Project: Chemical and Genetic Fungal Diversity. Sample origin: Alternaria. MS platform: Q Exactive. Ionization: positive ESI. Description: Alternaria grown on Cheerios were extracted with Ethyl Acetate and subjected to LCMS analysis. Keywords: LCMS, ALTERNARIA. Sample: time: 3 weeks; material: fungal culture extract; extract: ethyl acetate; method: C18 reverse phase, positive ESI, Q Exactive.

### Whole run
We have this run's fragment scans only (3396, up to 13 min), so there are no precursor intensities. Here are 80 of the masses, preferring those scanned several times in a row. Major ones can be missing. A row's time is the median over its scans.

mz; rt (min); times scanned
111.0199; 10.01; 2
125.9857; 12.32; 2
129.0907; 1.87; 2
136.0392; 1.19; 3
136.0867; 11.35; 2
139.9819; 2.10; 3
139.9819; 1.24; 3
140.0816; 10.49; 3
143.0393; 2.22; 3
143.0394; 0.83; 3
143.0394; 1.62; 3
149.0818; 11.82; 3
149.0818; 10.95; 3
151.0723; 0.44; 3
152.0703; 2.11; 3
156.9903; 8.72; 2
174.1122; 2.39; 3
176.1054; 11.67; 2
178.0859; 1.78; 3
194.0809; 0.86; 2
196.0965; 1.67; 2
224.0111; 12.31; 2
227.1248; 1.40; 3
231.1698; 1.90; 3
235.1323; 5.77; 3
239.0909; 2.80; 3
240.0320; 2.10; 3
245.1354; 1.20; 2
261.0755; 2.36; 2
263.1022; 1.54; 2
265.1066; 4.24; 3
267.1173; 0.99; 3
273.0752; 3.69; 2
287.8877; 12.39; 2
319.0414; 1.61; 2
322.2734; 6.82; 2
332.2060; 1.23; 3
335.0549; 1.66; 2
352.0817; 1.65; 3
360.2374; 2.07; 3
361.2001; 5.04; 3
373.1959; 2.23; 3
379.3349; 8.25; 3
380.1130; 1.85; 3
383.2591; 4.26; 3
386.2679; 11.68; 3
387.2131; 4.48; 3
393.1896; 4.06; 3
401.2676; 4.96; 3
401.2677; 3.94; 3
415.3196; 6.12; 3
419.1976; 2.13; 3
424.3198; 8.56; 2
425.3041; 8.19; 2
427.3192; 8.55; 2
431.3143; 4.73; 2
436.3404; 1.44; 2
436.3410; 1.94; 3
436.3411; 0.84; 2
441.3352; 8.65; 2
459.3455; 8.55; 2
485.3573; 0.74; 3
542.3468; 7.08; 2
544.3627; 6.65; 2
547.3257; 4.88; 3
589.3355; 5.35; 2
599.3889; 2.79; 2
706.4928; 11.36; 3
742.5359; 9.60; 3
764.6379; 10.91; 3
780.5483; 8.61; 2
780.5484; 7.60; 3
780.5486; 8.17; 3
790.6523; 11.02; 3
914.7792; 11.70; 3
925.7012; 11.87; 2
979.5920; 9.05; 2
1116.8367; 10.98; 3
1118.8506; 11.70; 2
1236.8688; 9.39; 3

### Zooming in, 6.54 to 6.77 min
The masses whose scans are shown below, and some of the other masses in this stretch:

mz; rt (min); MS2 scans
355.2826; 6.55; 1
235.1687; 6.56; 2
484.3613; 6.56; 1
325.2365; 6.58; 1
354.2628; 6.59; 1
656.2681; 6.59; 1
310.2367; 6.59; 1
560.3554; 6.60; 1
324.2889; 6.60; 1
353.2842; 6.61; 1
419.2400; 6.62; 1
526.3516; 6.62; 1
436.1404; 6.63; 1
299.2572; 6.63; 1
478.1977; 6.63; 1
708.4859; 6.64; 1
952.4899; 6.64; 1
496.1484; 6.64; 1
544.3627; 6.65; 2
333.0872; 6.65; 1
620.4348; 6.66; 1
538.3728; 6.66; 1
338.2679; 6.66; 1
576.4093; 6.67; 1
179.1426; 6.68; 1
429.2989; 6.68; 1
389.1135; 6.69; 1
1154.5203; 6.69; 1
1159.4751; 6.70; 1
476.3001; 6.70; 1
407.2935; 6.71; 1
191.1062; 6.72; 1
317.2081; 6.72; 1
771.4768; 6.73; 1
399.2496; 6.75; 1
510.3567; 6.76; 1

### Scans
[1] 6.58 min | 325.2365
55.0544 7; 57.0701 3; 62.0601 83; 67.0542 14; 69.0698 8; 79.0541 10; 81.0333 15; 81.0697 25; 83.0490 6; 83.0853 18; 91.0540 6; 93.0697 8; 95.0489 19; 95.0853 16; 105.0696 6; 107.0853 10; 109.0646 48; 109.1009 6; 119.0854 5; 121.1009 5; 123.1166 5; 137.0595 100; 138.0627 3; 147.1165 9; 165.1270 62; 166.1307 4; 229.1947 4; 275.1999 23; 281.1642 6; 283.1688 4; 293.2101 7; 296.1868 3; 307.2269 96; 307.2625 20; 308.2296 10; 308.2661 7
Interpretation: Ion C19H33O4+, likely [M+H]+ of C19H32O4; structure open.
Peak assignments: 307.2269 = C19H31O3+ (loss of H2O) | 293.2101 = C18H29O3+ (loss of CH4O) | 275.1999 = C18H27O2+ | 165.1270 = C11H17O+ (loss of C8H16O3) | 147.1165 = C11H15+ (loss of C8H18O4) | 137.0595 = C8H9O2+ (loss of C11H24O2) | 123.1166 = C9H15+ | 119.0854 = C9H11+ | 109.1009 = C8H13+ | 109.0646 = C7H9O+ | 107.0853 = C8H11+ | 105.0696 = C8H9+ | 95.0853 = C7H11+ | 95.0489 = C6H7O+ | 93.0697 = C7H9+ | 91.0540 = C7H7+ | 83.0853 = C6H11+ | 83.0490 = C5H7O+ | 81.0697 = C6H9+ | 81.0333 = C5H5O+ | 79.0541 = C6H7+ | 69.0698 = C5H9+ | 67.0542 = C5H7+ | 55.0544 = C4H7+

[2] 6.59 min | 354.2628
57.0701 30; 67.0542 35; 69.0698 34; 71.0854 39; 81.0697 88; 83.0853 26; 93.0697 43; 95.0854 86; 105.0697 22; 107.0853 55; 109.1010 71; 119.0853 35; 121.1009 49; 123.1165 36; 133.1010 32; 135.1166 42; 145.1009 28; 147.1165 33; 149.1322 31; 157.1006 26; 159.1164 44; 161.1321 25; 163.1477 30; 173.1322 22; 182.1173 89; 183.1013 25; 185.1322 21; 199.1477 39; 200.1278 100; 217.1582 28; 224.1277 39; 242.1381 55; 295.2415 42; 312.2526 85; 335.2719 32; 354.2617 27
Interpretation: Composition C20H36NO4+; not identified further.
Peak assignments: 354.2617 = precursor | 312.2526 = C18H34NO3+ (loss of C2H2O) | 242.1381 = C12H20NO4+ (loss of C8H16) | 224.1277 = C12H18NO3+ (loss of C8H18O) | 200.1278 = C10H18NO3+ (loss of C10H18O) | 185.1322 = C14H17+ | 183.1013 = C10H15O3+ (loss of C10H21NO) | 182.1173 = C10H16NO2+ (loss of C10H20O2) | 173.1322 = C13H17+ | 163.1477 = C12H19+ (loss of C8H17NO4) | 161.1321 = C12H17+ (loss of C8H19NO4) | 159.1164 = C12H15+ | 157.1006 = C12H13+ | 149.1322 = C11H17+ | 147.1165 = C11H15+ | 145.1009 = C11H13+ | 135.1166 = C10H15+ | 123.1165 = C9H15+ | 119.0853 = C9H11+ | 109.1010 = C8H13+ | 107.0853 = C8H11+ | 105.0697 = C8H9+ | 95.0854 = C7H11+ | 93.0697 = C7H9+ | 83.0853 = C6H11+ | 81.0697 = C6H9+ | 71.0854 = C5H11+ | 69.0698 = C5H9+ | 67.0542 = C5H7+ | 57.0701 = C4H9+

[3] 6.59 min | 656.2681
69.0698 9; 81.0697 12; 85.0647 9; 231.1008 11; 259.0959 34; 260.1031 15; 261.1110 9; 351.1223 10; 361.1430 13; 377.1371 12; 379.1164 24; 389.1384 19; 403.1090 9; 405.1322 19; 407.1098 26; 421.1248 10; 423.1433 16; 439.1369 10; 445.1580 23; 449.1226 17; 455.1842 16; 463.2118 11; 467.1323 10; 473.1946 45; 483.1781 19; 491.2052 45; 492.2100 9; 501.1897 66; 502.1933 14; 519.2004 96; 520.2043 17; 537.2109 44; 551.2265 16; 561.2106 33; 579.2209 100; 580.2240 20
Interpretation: Composition C34H42NO12+; not identified further.
Peak assignments: 579.2209 = C32H35O10+ (loss of C2H7NO2) | 561.2106 = C32H33O9+ | 551.2265 = C31H35O9+ (loss of C3H7NO3) | 537.2109 = C30H33O9+ (loss of C4H9NO3) | 519.2004 = C30H31O8+ (loss of C4H11NO4) | 491.2052 = C29H31O7+ (loss of C5H11NO5) | 473.1946 = C29H29O6+ (loss of C5H13NO6) | 467.1323 = C25H23O9+ (loss of C9H19NO3) | 463.2118 = C28H31O6+ (loss of C6H11NO6) | 449.1226 = C25H21O8+ | 445.1580 = C19H27NO11+• | 439.1369 = C24H23O8+ | 423.1433 = C24H23O7+ | 405.1322 = C24H21O6+ | 389.1384 = C24H21O5+ | 379.1164 = C22H19O6+ | 377.1371 = C23H21O5+ | 361.1430 = C23H21O4+ | 351.1223 = C21H19O5+ | 261.1110 = C15H17O4+ | 260.1031 = C15H16O4+• | 259.0959 = C15H15O4+ | 231.1008 = C14H15O3+ | 85.0647 = C5H9O+ | 81.0697 = C6H9+ | 69.0698 = C5H9+

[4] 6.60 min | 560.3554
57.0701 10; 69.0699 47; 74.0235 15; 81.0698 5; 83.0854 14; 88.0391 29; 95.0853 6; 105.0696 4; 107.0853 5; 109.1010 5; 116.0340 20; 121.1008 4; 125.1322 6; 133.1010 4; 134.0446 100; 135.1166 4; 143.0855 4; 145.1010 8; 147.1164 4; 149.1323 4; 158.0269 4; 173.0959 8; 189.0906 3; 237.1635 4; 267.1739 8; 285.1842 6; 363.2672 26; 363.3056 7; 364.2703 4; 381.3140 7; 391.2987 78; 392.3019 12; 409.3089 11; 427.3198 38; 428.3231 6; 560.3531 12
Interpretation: Ion C32H50NO7+, likely [M+H]+ of C32H49NO7; structure open.
Peak assignments: 560.3531 = precursor | 427.3198 = C28H43O3+ (loss of C4H7NO4) | 409.3089 = C28H41O2+ (loss of C4H9NO5) | 391.2987 = C28H39O+ (loss of C4H11NO6) | 381.3140 = C27H41O+ (loss of C5H9NO6) | 363.2672 = C26H35O+ (loss of C6H15NO6) | 285.1842 = C19H25O2+ | 267.1739 = C19H23O+ | 237.1635 = C18H21+ | 173.0959 = C12H13O+ | 149.1323 = C11H17+ | 147.1164 = C11H15+ | 145.1010 = C11H13+ | 143.0855 = C11H11+ | 134.0446 = C4H8NO4+ | 125.1322 = C9H17+ | 116.0340 = C4H6NO3+ | 109.1010 = C8H13+ | 107.0853 = C8H11+ | 95.0853 = C7H11+ | 88.0391 = C3H6NO2+ | 83.0854 = C6H11+ | 81.0698 = C6H9+ | 74.0235 = C2H4NO2+ | 69.0699 = C5H9+ | 57.0701 = C4H9+

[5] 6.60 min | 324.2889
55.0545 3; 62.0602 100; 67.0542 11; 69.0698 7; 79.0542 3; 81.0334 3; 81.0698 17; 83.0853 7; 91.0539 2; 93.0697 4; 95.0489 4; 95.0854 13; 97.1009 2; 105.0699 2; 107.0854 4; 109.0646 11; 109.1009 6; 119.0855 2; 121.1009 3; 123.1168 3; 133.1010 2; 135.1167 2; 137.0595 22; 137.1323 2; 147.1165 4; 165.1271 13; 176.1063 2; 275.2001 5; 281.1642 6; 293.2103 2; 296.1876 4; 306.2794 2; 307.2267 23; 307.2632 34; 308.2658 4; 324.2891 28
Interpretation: [M+H]+ of NAE 18:2, C20H37NO2 (rule-based lipid annotation). Double-bond position and branching are not determined.
Peak assignments: 324.2891 = precursor | 307.2632 = C20H35O2+ (loss of NH3) | 165.1271 = C11H17O+ (loss of C9H21NO) | 137.0595 = C8H9O2+ | 109.1009 = C8H13+ | 109.0646 = C7H9O+ | 95.0854 = C7H11+ | 83.0853 = C6H11+ | 81.0698 = C6H9+ | 69.0698 = C5H9+ | 67.0542 = C5H7+ | 62.0602 = C2H8NO+

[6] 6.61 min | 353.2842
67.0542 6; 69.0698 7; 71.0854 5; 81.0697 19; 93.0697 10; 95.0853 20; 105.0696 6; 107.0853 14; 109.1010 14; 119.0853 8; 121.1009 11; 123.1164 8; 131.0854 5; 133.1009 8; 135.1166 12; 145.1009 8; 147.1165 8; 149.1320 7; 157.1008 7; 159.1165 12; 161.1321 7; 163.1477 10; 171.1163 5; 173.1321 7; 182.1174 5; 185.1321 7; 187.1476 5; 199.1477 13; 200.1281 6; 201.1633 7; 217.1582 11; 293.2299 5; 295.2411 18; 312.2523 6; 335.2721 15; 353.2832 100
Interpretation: Tentative composition C25H37O+. Another ion of the same compound would help confirm this.
Peak assignments: 353.2832 = precursor | 335.2721 = C25H35+ (loss of H2O) | 295.2411 = C22H31+ (loss of C3H6O) | 217.1582 = C15H21O+ (loss of C10H16) | 201.1633 = C15H21+ (loss of C10H16O) | 199.1477 = C15H19+ (loss of C10H18O) | 187.1476 = C14H19+ (loss of C11H18O) | 185.1321 = C14H17+ (loss of C11H20O) | 173.1321 = C13H17+ (loss of C12H20O) | 171.1163 = C13H15+ (loss of C12H22O) | 163.1477 = C12H19+ (loss of C13H18O) | 161.1321 = C12H17+ (loss of C13H20O) | 159.1165 = C12H15+ (loss of C13H22O) | 157.1008 = C12H13+ (loss of C13H24O) | 149.1320 = C11H17+ | 147.1165 = C11H15+ | 145.1009 = C11H13+ | 135.1166 = C10H15+ | 131.0854 = C10H11+ | 123.1164 = C9H15+ | 119.0853 = C9H11+ | 109.1010 = C8H13+ | 107.0853 = C8H11+ | 105.0696 = C8H9+ | 95.0853 = C7H11+ | 93.0697 = C7H9+ | 81.0697 = C6H9+ | 71.0854 = C5H11+ | 69.0698 = C5H9+ | 67.0542 = C5H7+

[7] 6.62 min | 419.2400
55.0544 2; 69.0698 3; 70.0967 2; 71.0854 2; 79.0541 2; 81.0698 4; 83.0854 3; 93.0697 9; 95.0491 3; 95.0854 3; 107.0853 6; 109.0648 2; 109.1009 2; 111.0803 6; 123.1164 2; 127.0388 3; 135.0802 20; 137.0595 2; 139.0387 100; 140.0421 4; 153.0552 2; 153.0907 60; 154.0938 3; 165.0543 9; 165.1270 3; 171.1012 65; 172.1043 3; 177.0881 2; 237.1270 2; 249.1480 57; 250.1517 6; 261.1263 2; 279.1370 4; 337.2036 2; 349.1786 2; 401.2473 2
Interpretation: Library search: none. No confident formula. Small ions: 171.1012 C9H15O3+, 139.0387 C7H7O3+, 135.0802 C9H11O+, 111.0803 C7H11O+, 107.0853 C8H11+, 93.0697 C7H9+.

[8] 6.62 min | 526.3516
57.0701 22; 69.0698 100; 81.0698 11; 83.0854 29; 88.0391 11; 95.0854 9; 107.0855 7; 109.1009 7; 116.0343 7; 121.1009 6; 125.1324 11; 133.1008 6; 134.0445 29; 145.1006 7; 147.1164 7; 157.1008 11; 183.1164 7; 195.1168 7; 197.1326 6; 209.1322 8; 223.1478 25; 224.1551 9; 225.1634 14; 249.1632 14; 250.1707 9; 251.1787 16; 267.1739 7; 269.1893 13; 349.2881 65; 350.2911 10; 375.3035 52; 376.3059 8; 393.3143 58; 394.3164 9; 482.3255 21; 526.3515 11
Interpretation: Composition C32H48NO5+; not identified further. A better scan would help confirm this.
Peak assignments: 526.3515 = precursor | 482.3255 = C30H44NO4+ (loss of C2H4O) | 393.3143 = C28H41O+ (loss of C4H7NO4) | 375.3035 = C28H39+ (loss of C4H9NO5) | 349.2881 = C26H37+ (loss of C6H11NO5) | 269.1893 = C19H25O+ | 267.1739 = C19H23O+ | 251.1787 = C19H23+ | 249.1632 = C19H21+ | 225.1634 = C17H21+ | 223.1478 = C17H19+ | 209.1322 = C16H17+ | 197.1326 = C15H17+ | 195.1168 = C15H15+ | 183.1164 = C14H15+ | 157.1008 = C12H13+ | 147.1164 = C11H15+ | 145.1006 = C11H13+ | 134.0445 = C4H8NO4+ | 125.1324 = C9H17+ | 116.0343 = C4H6NO3+ | 109.1009 = C8H13+ | 107.0855 = C8H11+ | 95.0854 = C7H11+ | 88.0391 = C3H6NO2+ | 83.0854 = C6H11+ | 81.0698 = C6H9+ | 69.0698 = C5H9+ | 57.0701 = C4H9+

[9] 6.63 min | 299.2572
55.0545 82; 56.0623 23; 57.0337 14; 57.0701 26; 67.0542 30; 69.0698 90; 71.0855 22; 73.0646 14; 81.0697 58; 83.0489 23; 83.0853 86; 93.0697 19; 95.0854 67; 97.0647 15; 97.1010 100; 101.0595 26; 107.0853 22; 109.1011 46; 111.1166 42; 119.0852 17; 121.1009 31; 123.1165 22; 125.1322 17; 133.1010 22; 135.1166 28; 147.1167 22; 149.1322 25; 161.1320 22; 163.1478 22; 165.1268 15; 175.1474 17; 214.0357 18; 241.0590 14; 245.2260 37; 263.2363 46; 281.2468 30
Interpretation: Composition C18H35O3+; not identified further.
Peak assignments: 281.2468 = C18H33O2+ (loss of H2O) | 263.2363 = C18H31O+ (loss of 2 H2O) | 245.2260 = C18H29+ (loss of 3 H2O) | 163.1478 = C12H19+ | 161.1320 = C12H17+ | 149.1322 = C11H17+ | 147.1167 = C11H15+ | 135.1166 = C10H15+ | 125.1322 = C9H17+ (loss of C9H18O3) | 123.1165 = C9H15+ (loss of C9H20O3) | 119.0852 = C9H11+ | 111.1166 = C8H15+ (loss of C10H20O3) | 109.1011 = C8H13+ (loss of C10H22O3) | 107.0853 = C8H11+ | 101.0595 = C5H9O2+ (loss of C13H26O) | 97.1010 = C7H13+ | 97.0647 = C6H9O+ | 95.0854 = C7H11+ | 93.0697 = C7H9+ | 83.0853 = C6H11+ | 83.0489 = C5H7O+ | 81.0697 = C6H9+ | 73.0646 = C4H9O+ | 71.0855 = C5H11+ | 69.0698 = C5H9+ | 67.0542 = C5H7+ | 57.0701 = C4H9+ | 57.0337 = C3H5O+ | 55.0545 = C4H7+

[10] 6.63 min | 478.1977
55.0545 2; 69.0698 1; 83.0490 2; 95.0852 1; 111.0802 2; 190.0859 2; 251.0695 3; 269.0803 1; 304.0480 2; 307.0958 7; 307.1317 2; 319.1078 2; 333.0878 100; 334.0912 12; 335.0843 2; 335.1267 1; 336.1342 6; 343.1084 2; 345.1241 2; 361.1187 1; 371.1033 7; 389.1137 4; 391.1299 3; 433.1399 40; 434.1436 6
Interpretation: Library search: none. Tentative formulas, best first: C24H33NO7P+ 0.67. Top candidate: [M+H]+ of C24H32NO7P. Under C24H33NO7P+: assigned ions: 433.1399 C22H26O7P+, 389.1137 C20H22O6P+, 336.1342 C17H23NO4P+, 333.0878 C17H18O5P+. Mass differences fit C2H7N to 433.1399.

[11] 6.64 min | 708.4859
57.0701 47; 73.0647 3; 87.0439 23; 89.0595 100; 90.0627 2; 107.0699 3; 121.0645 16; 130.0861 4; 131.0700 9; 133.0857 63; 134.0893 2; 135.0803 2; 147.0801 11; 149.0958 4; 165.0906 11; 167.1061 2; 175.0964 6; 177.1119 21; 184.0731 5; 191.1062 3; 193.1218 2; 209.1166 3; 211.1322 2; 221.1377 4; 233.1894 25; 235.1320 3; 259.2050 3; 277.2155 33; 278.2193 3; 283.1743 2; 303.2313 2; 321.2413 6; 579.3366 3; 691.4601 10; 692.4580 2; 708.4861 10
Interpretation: Likely Octoxynol-11, CC(C)(C)CC(C)(C)c1ccc(OCCOCCOCCOCCOCCOCCOCCOCCOCCOCCOCCO)cc1 (C36H66O12, [M+NH4]+). Class: Benzene and substituted derivatives.
Peak assignments: 708.4861 = precursor | 691.4601 = C36H67O12+ (loss of NH3) | 321.2413 = C20H33O3+ (piece *CCOCCOCCOc1ccc(C(C)(C)CC(C)(C)C)cc1) | 277.2155 = C18H29O2+ (piece *CCOCCOc1ccc(C(C)(C)CC(C)(C)C)cc1) | 233.1894 = C16H25O+ (piece *CCOc1ccc(C(C)(C)CC(C)(C)C)cc1) | 221.1377 = C10H21O5+ (piece *CCOCCOCCOCCOCCO) | 177.1119 = C8H17O4+ (piece *CCOCCOCCOCCO) | 175.0964 = C8H15O4+ | 165.0906 = C10H13O2+ | 149.0958 = C10H13O+ | 147.0801 = C10H11O+ | 131.0700 = C6H11O3+ | 121.0645 = C8H9O+ | 89.0595 = C4H9O2+ (piece *CCOCCO) | 87.0439 = C4H7O2+ | 57.0701 = C4H9+ (piece *C(C)(C)C)
Ranked candidates for C36H66O12 [M+NH4]+: Octoxynol-11, CC(C)(C)CC(C)(C)c1ccc(OCCOCCOCCOCCOCCOCCOCCOCCOCCOCCOCCO)cc1: 75% | CCCCCCCCc1ccc(OCCOCCOCCOCCOCCOCCOCCOCCOCCOCCOCCO)cc1: 3% | not listed: 22%

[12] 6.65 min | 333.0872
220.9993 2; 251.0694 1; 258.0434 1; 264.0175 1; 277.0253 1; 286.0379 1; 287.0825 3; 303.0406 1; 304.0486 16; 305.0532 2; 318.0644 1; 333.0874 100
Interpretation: Likely metal adduct ion.

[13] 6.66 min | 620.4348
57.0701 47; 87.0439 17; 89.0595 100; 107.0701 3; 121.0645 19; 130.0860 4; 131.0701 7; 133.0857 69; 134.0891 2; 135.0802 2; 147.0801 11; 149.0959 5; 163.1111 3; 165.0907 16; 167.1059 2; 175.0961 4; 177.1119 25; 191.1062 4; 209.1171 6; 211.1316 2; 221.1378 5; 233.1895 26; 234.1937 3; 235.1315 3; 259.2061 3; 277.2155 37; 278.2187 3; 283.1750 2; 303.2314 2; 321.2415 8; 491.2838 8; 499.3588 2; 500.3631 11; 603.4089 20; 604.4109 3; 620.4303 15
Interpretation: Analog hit: Nonoxynol-9 | CCCCCCCCCc1ccc(OCCOCCOCCOCCOCCOCCOCCOCCOCCO)cc1 | [M+NH4]+ | delta -14.0157 | -CH2. (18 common, 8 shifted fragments) Formula C32H58O10, [M+NH4]+. Reads as one CH2 fewer (demethylated form or lower homolog). Treat the relationship as a lead only.
Peak assignments: 620.4303 = precursor | 603.4089 = C32H59O10+ (loss of NH3) | 491.2838 = C24H43O10+ (loss of C8H19N) | 321.2415 = C20H33O3+ | 277.2155 = C18H29O2+ | 233.1895 = C16H25O+ | 221.1378 = C10H21O5+ | 211.1316 = C12H19O3+ | 209.1171 = C12H17O3+ | 191.1062 = C12H15O2+ | 177.1119 = C8H17O4+ | 175.0961 = C8H15O4+ | 165.0907 = C10H13O2+ | 163.1111 = C11H15O+ | 149.0959 = C10H13O+ | 147.0801 = C10H11O+ | 135.0802 = C9H11O+ | 131.0701 = C6H11O3+ | 121.0645 = C8H9O+ | 107.0701 = C4H11O3+ | 89.0595 = C4H9O2+ | 87.0439 = C4H7O2+ | 57.0701 = C4H9+

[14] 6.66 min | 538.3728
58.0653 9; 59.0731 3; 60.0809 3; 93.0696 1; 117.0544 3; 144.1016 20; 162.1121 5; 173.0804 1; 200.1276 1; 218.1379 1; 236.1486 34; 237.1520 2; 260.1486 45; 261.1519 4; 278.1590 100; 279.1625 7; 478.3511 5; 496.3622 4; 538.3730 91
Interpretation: Tentative composition C30H52NO7+.
Peak assignments: 538.3730 = precursor | 478.3511 = C28H48NO5+ (loss of C2H4O2) | 278.1590 = C12H24NO6+ | 260.1486 = C12H22NO5+ | 236.1486 = C10H22NO5+ | 162.1121 = C7H16NO3+ | 144.1016 = C7H14NO2+ | 58.0653 = C3H8N+

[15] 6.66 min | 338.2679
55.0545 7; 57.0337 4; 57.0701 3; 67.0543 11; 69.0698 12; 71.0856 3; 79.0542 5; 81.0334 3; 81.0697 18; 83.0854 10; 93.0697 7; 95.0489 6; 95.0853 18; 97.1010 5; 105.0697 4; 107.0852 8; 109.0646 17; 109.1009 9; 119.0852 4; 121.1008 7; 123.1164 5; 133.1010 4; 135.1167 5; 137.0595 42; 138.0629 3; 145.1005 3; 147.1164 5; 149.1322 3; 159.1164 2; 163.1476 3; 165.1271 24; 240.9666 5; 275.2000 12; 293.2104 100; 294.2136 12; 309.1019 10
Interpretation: Composition C20H36NO3+; not identified further.
Peak assignments: 293.2104 = C18H29O3+ (loss of C2H7N) | 275.2000 = C18H27O2+ | 165.1271 = C11H17O+ (loss of C9H19NO2) | 147.1164 = C11H15+ (loss of C9H21NO3) | 137.0595 = C8H9O2+ | 135.1167 = C10H15+ | 123.1164 = C9H15+ | 109.1009 = C8H13+ | 109.0646 = C7H9O+ | 107.0852 = C8H11+ | 105.0697 = C8H9+ | 97.1010 = C7H13+ | 95.0853 = C7H11+ | 95.0489 = C6H7O+ | 93.0697 = C7H9+ | 83.0854 = C6H11+ | 81.0697 = C6H9+ | 79.0542 = C6H7+ | 69.0698 = C5H9+ | 67.0543 = C5H7+ | 57.0337 = C3H5O+ | 55.0545 = C4H7+

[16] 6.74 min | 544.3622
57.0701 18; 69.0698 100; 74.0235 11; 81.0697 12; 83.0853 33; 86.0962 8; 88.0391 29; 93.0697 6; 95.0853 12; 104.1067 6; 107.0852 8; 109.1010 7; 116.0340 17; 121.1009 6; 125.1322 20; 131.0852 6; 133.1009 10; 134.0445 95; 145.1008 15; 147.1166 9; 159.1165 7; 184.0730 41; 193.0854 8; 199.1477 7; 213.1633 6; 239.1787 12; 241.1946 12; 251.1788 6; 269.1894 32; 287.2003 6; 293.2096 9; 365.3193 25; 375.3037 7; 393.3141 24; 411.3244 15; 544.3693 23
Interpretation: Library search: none. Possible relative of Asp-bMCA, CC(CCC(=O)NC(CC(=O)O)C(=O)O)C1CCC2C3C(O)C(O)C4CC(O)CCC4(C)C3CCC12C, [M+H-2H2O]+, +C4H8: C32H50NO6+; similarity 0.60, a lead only. Tentative formulas, best first: C32H50NO6+ 0.89. Under C32H50NO6+: assigned product ions: 411.3244 C28H43O2+, 393.3141 C28H41O+, 375.3037 C28H39+, 365.3193 C27H41+, 293.2096 C18H29O3+, 287.2003 C19H27O2+, 269.1894 C19H25O+, 251.1788 C19H23+, 241.1946 C18H25+, 239.1787 C18H23+, 213.1633 C16H21+, 199.1477 C15H19+, 193.0854 C11H13O3+, 159.1165 C12H15+, 147.1166 C11H15+, 145.1008 C11H13+, 131.0852 C10H11+, 125.1322 C9H17+, 109.1010 C8H13+, 107.0852 C8H11+, 95.0853 C7H11+, 93.0697 C7H9+, 83.0853 C6H11+, 81.0697 C6H9+, 69.0698 C5H9+, 57.0701 C4H9+.

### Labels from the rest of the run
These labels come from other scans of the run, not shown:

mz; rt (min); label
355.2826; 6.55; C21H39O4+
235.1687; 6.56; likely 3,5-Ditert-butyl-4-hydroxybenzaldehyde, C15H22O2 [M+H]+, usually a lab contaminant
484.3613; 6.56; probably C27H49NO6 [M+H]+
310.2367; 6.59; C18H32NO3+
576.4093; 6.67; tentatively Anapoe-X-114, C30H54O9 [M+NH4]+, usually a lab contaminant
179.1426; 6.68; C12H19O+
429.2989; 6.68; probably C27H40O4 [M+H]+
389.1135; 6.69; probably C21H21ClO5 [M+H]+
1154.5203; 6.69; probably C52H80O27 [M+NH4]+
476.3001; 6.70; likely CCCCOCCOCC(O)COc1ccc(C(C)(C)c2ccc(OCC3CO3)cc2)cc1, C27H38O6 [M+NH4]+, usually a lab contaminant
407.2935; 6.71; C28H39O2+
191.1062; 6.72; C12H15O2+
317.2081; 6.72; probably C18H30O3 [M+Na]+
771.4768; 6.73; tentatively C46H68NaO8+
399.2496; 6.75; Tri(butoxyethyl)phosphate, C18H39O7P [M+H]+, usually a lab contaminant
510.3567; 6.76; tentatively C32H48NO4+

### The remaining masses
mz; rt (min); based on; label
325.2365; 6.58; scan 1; probably C19H32O4 [M+H]+
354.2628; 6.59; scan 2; C20H36NO4+
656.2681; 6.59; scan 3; C34H42NO12+
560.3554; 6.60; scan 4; probably C32H49NO7 [M+H]+
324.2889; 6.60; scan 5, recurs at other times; NAE 18:2, C20H37NO2 [M+H]+ (perhaps background, or a peak's tail)
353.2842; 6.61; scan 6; tentatively C25H37O+
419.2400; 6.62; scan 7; unlabelled
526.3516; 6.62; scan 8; probably C32H48NO5+
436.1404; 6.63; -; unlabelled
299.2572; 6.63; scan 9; C18H35O3+
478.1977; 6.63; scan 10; unlabelled
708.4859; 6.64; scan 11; likely Octoxynol-11, C36H66O12 [M+NH4]+, usually a lab contaminant
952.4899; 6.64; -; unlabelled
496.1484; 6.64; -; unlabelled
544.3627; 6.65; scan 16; unlabelled
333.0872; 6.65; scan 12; probably a metal adduct ion
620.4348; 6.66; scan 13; probably C32H58O10 [M+NH4]+
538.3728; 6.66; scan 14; tentatively C30H52NO7+
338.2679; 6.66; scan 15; C20H36NO3+
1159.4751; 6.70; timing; probably [M+Na]+ of the molecule that gives 1154.5203 (C52H80O27)

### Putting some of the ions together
- At 6.69 min, 2 masses probably come from one molecule, C52H80O27: 1154.5203 [M+NH4]+ and 1159.4751 [M+Na]+.